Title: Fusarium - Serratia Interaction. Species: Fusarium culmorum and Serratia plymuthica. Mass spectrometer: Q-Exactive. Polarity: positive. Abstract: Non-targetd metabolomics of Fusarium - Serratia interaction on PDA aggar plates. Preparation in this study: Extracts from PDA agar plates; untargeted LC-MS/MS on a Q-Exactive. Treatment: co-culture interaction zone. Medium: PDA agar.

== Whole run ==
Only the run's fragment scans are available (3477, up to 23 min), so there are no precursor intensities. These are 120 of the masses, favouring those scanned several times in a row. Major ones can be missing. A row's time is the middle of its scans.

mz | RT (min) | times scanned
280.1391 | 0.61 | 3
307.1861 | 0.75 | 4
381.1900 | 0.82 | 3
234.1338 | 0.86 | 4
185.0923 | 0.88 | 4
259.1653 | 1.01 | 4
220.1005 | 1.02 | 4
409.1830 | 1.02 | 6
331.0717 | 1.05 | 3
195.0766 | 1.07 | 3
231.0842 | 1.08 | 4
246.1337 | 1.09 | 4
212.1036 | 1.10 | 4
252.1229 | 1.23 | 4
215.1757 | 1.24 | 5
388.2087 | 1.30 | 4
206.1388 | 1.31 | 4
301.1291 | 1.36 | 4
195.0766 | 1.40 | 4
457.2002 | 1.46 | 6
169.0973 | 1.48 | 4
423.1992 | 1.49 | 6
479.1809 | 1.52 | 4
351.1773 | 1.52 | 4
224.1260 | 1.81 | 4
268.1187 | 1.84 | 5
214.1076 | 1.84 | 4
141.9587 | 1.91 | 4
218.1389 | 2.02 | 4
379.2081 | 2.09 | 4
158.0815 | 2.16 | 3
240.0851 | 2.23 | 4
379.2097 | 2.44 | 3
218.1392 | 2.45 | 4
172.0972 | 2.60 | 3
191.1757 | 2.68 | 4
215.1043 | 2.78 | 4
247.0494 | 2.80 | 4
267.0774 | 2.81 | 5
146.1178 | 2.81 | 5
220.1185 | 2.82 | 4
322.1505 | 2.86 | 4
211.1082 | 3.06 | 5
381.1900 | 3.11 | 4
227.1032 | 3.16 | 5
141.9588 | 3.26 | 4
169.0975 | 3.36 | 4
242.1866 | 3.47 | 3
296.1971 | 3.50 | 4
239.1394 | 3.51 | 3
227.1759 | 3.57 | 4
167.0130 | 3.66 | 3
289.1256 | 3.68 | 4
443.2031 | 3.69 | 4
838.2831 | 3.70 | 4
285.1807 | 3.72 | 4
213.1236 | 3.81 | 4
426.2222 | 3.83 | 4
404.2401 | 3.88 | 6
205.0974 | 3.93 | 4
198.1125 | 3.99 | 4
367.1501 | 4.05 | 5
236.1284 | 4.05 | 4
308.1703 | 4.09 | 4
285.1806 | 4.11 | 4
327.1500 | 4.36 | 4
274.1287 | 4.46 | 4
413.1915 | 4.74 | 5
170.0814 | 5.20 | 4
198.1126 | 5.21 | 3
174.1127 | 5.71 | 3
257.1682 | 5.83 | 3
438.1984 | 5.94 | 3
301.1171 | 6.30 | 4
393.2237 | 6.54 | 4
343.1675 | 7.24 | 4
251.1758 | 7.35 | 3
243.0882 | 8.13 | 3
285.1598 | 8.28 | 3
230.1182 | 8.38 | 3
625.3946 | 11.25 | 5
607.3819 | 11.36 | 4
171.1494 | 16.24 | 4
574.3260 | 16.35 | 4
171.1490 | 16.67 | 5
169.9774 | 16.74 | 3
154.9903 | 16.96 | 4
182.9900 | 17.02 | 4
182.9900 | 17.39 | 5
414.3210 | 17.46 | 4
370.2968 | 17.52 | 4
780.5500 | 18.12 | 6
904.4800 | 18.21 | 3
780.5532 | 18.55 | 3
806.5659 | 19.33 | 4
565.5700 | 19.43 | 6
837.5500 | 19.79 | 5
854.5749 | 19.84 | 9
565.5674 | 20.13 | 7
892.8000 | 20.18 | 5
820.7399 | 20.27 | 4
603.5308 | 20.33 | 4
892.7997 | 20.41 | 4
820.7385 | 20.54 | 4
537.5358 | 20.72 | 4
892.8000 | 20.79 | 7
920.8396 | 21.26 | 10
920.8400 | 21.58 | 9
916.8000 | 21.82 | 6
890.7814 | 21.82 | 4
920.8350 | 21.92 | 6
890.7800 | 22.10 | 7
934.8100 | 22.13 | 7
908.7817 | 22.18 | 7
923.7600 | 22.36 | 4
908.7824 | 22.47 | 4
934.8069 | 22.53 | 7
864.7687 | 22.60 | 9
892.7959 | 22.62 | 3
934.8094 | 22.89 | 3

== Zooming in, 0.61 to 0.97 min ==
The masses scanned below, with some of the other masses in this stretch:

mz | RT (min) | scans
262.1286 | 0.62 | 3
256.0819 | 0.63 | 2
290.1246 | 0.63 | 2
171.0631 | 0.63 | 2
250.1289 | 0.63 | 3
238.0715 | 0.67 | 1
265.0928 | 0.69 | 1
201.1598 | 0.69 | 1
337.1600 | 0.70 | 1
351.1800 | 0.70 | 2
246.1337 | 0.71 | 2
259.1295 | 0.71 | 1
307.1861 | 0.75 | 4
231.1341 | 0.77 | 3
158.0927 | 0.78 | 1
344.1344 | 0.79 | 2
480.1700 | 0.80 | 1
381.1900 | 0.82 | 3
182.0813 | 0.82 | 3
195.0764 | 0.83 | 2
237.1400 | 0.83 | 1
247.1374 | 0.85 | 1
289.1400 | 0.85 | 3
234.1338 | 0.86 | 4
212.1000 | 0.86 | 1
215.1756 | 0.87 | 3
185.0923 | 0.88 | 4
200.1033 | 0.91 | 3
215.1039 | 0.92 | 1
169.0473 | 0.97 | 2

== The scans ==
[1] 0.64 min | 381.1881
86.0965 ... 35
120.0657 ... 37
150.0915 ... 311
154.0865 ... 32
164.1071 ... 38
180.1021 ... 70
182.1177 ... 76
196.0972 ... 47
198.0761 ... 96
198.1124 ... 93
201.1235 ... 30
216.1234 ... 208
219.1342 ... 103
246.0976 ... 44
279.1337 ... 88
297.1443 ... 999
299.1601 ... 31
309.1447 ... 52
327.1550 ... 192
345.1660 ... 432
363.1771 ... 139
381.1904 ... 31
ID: Ion C15H29N2O9+, likely [M+H]+ of C15H28N2O9; structure open. Confidence 0.96. Class: Carboxylic acids and derivatives.
Peak formulas, by exact mass: 381.1904 C15H29N2O9+ (precursor) | 363.1771 C15H27N2O8+ (loss of H2O) | 345.1660 C15H25N2O7+ (loss of 2 H2O) | 327.1550 C15H23N2O6+ (loss of 3 H2O) | 309.1447 C15H21N2O5+ | 297.1443 C14H21N2O5+ | 279.1337 C14H19N2O4+ | 246.0976 C10H16NO6+ | 219.1342 C9H19N2O4+ | 216.1234 C10H18NO4+ | 198.1124 C10H16NO3+ | 198.0761 C9H12NO4+ | 196.0972 C10H14NO3+ | 182.1177 C10H16NO2+ | 180.1021 C10H14NO2+ | 150.0915 C9H12NO+

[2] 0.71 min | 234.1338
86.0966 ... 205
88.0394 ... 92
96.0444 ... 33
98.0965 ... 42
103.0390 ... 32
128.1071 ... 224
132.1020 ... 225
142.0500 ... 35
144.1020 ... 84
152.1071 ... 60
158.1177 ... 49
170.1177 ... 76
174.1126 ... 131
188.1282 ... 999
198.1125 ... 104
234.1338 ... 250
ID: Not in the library, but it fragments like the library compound (CC(C)CC(NCC(O)C(O)CO)C(=O)O) offset by -2.0157 = -H2. Formula C10H19NO5, [M+H]+. The formula is firmer than the structure.
Peak formulas, by exact mass: 234.1338 C10H20NO5+ (precursor) | 198.1125 C10H16NO3+ (loss of 2 H2O) | 188.1282 C9H18NO3+ (loss of CH2O2) | 170.1177 C9H16NO2+ (loss of CH2O2 + H2O) | 152.1071 C9H14NO+ | 144.1020 C7H14NO2+ (loss of C3H6O3) | 132.1020 C6H14NO2+ | 98.0965 C6H12N+ | 88.0394 C3H6NO2+ | 86.0966 C5H12N+

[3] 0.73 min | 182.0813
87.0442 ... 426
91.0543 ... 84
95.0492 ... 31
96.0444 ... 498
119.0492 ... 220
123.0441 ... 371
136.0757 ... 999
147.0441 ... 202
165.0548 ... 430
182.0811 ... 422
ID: Tentative: Tyrosine (C9H11NO3, [M+H]+), C(c1ccc(O)cc1)C(N)C(=O)O, or a close isomer. Class: Organic acids and derivatives > Carboxylic acids and derivatives.
Peak formulas, by exact mass: 182.0811 C9H12NO3+ (precursor) | 165.0548 C9H9O3+ (loss of NH3) | 147.0441 C9H7O2+ (loss of H2O + NH3) | 136.0757 C8H10NO+ (loss of CH2O2) | 123.0441 C7H7O2+ (loss of C2H5NO) | 119.0492 C8H7O+ (loss of CH5NO2) | 95.0492 C6H7O+ (loss of C3H5NO2) | 91.0543 C7H7+ (loss of C2H5NO3)

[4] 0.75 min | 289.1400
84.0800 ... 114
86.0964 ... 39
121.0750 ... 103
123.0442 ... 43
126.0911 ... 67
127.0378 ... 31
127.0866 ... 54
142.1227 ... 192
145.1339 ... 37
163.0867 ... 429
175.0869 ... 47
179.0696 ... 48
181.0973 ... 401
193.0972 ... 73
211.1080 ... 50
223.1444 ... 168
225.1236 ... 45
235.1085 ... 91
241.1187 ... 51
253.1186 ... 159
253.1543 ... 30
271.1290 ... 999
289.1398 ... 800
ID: Ion C12H21N2O6+, likely [M+H]+ of C12H20N2O6; structure open. Confidence 0.90.
Peak formulas, by exact mass: 289.1398 C12H21N2O6+ (precursor) | 271.1290 C12H19N2O5+ (loss of H2O) | 253.1186 C12H17N2O4+ (loss of 2 H2O) | 241.1187 C11H17N2O4+ (loss of CH4O2) | 235.1085 C12H15N2O3+ (loss of 3 H2O) | 225.1236 C11H17N2O3+ (loss of CH2O2 + H2O) | 211.1080 C10H15N2O3+ (loss of C2H6O3) | 193.0972 C10H13N2O2+ | 181.0973 C9H13N2O2+ | 179.0696 C10H11O3+ | 175.0869 C10H11N2O+ | 163.0867 C9H11N2O+ | 142.1227 C8H16NO+ | 127.0866 C6H11N2O+ | 126.0911 C7H12NO+ | 123.0442 C7H7O2+ | 84.0800 C5H10N+

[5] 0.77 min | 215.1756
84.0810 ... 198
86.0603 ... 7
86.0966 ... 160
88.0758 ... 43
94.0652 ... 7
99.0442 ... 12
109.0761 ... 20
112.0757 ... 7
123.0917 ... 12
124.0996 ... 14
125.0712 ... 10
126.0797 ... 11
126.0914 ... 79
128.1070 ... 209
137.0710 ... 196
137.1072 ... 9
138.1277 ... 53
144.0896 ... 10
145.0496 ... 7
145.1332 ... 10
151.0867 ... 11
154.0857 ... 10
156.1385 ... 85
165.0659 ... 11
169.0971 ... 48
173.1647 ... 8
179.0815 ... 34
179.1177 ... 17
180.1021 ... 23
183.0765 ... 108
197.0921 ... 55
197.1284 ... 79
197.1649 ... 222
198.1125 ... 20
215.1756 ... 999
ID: Ion C11H23N2O2+, likely [M+H]+ of C11H22N2O2; structure open. Confidence 0.94.
Peak formulas, by exact mass: 215.1756 C11H23N2O2+ (precursor) | 197.1649 C11H21N2O+ (loss of H2O) | 156.1385 C9H18NO+ (loss of C2H5NO) | 145.1332 C7H17N2O+ (loss of C4H6O) | 138.1277 C9H16N+ (loss of C2H7NO2) | 137.1072 C8H13N2+ | 128.1070 C7H14NO+ (loss of C4H9NO) | 126.0914 C7H12NO+ (loss of C4H11NO) | 109.0761 C6H9N2+ | 99.0442 C5H7O2+ | 88.0758 C4H10NO+ | 86.0966 C5H12N+ | 84.0810 C5H10N+

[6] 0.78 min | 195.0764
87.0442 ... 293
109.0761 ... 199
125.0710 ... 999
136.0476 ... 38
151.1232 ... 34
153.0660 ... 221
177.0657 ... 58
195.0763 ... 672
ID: Composition C9H11N2O3+; not identified further. Confidence 0.98.
Peak formulas, by exact mass: 195.0763 C9H11N2O3+ (precursor) | 177.0657 C9H9N2O2+ (loss of H2O) | 153.0660 C7H9N2O2+ (loss of C2H2O) | 125.0710 C6H9N2O+ (loss of C3H2O2) | 109.0761 C6H9N2+ (loss of C3H2O3) | 87.0442 C4H7O2+

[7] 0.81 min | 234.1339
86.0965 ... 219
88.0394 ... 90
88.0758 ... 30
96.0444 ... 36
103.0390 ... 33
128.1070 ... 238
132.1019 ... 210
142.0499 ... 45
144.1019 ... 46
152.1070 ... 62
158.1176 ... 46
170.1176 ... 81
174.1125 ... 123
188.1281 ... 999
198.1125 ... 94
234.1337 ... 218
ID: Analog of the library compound (CC(C)CC(NCC(O)C(O)CO)C(=O)O); mass difference -2.0157, -H2. Formula C10H19NO5, [M+H]+. The link is tentative.
Peak formulas, by exact mass: 234.1337 C10H20NO5+ (precursor) | 198.1125 C10H16NO3+ (loss of 2 H2O) | 188.1281 C9H18NO3+ (loss of CH2O2) | 170.1176 C9H16NO2+ (loss of CH2O2 + H2O) | 152.1070 C9H14NO+ | 144.1019 C7H14NO2+ (loss of C3H6O3) | 132.1019 C6H14NO2+ | 88.0394 C3H6NO2+ | 86.0965 C5H12N+

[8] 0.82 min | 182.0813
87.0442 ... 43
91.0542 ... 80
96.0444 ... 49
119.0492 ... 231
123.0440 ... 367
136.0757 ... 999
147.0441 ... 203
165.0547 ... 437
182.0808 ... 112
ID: C9H11NO3, seen as [M+H]+. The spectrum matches Tyrosine, C(N)(Cc1ccc(O)cc1)C(=O)O (MSI level 2). Compound class: Organic acids and derivatives > Carboxylic acids and derivatives.
Peak formulas, by exact mass: 182.0808 C9H12NO3+ (precursor) | 165.0547 C9H9O3+ (loss of NH3) | 147.0441 C9H7O2+ (loss of H2O + NH3) | 136.0757 C8H10NO+ (loss of CH2O2) | 123.0440 C7H7O2+ (loss of C2H5NO) | 119.0492 C8H7O+ (loss of CH5NO2) | 91.0542 C7H7+ (loss of C2H5NO3)

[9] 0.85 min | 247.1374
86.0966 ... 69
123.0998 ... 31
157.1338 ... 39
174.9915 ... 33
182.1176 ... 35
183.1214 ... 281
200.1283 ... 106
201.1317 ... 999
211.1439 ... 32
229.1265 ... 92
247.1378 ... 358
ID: Ion formula probably C11H20NO5+. What was isolated is the M+1 isotope of that ion.

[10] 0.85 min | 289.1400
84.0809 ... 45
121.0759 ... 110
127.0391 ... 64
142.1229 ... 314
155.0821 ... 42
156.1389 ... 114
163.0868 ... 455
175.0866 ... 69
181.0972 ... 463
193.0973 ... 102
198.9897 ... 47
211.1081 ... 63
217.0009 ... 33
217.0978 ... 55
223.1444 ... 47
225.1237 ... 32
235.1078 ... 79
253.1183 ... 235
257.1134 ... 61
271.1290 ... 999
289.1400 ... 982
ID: Ion C12H21N2O6+, likely [M+H]+ of C12H20N2O6; structure open. Confidence 0.90.
Peak formulas, by exact mass: 289.1400 C12H21N2O6+ (precursor) | 271.1290 C12H19N2O5+ (loss of H2O) | 257.1134 C11H17N2O5+ (loss of CH4O) | 253.1183 C12H17N2O4+ (loss of 2 H2O) | 235.1078 C12H15N2O3+ (loss of 3 H2O) | 217.0978 C12H13N2O2+ | 211.1081 C10H15N2O3+ (loss of C2H6O3) | 193.0973 C10H13N2O2+ | 181.0972 C9H13N2O2+ | 175.0866 C10H11N2O+ | 163.0868 C9H11N2O+ | 156.1389 C9H18NO+ | 155.0821 C7H11N2O2+ | 142.1229 C8H16NO+ | 127.0391 C6H7O3+ | 121.0759 C7H9N2+ | 84.0809 C5H10N+

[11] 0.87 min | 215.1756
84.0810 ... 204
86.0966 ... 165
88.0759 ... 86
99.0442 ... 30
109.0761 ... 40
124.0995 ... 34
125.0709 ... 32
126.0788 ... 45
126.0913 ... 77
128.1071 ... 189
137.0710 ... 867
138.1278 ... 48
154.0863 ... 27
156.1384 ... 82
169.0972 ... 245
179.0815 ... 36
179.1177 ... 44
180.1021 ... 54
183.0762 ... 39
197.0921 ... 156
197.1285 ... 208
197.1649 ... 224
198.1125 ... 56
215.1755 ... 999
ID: Ion C11H23N2O2+, likely [M+H]+ of C11H22N2O2; structure open.

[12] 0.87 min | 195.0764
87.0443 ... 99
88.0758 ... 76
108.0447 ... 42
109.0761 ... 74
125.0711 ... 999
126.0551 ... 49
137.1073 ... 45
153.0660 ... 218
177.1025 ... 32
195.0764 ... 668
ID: Composition C9H11N2O3+; not identified further. Confidence 0.98.
Peak formulas, by exact mass: 195.0764 C9H11N2O3+ (precursor) | 153.0660 C7H9N2O2+ (loss of C2H2O) | 126.0551 C6H8NO2+ (loss of C3H3NO) | 125.0711 C6H9N2O+ (loss of C3H2O2) | 109.0761 C6H9N2+ (loss of C3H2O3) | 108.0447 C6H6NO+ (loss of C3H5NO2) | 87.0443 C4H7O2+

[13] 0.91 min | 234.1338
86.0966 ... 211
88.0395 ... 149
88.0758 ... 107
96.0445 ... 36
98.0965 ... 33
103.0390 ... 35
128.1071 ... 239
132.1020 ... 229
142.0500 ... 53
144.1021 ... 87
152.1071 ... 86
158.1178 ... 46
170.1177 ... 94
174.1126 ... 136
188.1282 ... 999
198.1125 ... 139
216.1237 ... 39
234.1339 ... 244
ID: Ion C10H20NO5+, likely [M+H]+ of C10H19NO5; structure open. Confidence 0.97. Class: Carboxylic acids and derivatives.
Possible structures for C10H19NO5 [M+H]+ (probability): CC(C)CC(NCC(O)CC(=O)O)C(=O)O (in silico) 16% | CC(C)CC(NCCC(O)C(=O)O)C(=O)O 11% | not listed 73%
Peak formulas, by exact mass: 234.1339 C10H20NO5+ (precursor) | 198.1125 C10H16NO3+ (loss of 2 H2O) | 188.1282 C9H18NO3+ (loss of CH2O2) | 174.1126 C8H16NO3+ (loss of C2H4O2) | 170.1177 C9H16NO2+ (loss of CH2O2 + H2O) | 158.1178 C8H16NO2+ (loss of C2H4O3) | 152.1071 C9H14NO+ | 144.1021 C7H14NO2+ (loss of C3H6O3) | 132.1020 C6H14NO2+ | 128.1071 C7H14NO+ | 88.0758 C4H10NO+ | 88.0395 C3H6NO2+ | 86.0966 C5H12N+

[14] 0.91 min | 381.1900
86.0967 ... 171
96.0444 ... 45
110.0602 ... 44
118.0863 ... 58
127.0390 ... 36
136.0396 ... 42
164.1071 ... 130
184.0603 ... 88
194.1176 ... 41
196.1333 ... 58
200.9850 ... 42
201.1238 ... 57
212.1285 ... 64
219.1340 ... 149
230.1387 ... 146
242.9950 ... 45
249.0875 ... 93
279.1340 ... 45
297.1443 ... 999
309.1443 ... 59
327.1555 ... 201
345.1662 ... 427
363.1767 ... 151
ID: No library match. No confident formula. Low-mass fragments fit 118.0863 C5H12NO2+, 86.0967 C5H12N+. Commonly read as 86.0967 (leucine or isoleucine immonium), though other structures fit.

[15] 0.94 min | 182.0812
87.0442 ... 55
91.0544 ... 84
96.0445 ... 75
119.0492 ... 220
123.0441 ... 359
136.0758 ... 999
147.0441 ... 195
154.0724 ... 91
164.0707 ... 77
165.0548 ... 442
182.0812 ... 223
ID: Neutral formula C9H11NO3 ([M+H]+); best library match Tyrosine, SMILES NC(Cc1ccc(O)cc1)C(=O)O. (Organic acids and derivatives / Carboxylic acids and derivatives).
Peak formulas, by exact mass: 182.0812 C9H12NO3+ (precursor) | 165.0548 C9H9O3+ (loss of NH3) | 147.0441 C9H7O2+ (loss of H2O + NH3) | 136.0758 C8H10NO+ (loss of CH2O2) | 123.0441 C7H7O2+ (loss of C2H5NO) | 119.0492 C8H7O+ (loss of CH5NO2) | 91.0544 C7H7+ (loss of C2H5NO3)

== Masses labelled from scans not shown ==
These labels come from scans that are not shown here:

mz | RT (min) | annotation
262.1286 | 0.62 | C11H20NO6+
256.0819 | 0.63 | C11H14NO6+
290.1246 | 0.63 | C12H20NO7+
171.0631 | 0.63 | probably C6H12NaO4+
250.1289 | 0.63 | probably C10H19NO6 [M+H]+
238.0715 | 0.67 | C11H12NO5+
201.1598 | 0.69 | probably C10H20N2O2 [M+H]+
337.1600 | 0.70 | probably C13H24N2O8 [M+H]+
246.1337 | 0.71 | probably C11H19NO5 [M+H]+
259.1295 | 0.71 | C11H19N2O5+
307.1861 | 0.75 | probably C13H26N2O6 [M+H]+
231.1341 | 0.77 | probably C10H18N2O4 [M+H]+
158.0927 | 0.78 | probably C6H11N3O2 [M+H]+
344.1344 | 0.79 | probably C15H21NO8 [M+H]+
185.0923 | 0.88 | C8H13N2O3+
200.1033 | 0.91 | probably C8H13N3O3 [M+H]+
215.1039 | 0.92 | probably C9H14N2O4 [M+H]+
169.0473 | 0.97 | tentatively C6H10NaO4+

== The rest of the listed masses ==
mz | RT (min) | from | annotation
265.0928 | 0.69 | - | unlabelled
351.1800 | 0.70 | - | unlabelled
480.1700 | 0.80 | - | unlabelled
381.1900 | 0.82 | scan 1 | probably C15H28N2O9 [M+H]+
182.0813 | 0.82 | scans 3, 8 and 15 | putatively Tyrosine, C9H11NO3 [M+H]+
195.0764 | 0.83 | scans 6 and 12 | C9H11N2O3+
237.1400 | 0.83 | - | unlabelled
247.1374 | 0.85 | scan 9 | perhaps an isotope peak of C11H20NO5+
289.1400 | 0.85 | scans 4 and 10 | probably C12H20N2O6 [M+H]+
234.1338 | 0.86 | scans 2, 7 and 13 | probably C10H19NO5 [M+H]+
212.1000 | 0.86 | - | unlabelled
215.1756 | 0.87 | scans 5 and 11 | probably C11H22N2O2 [M+H]+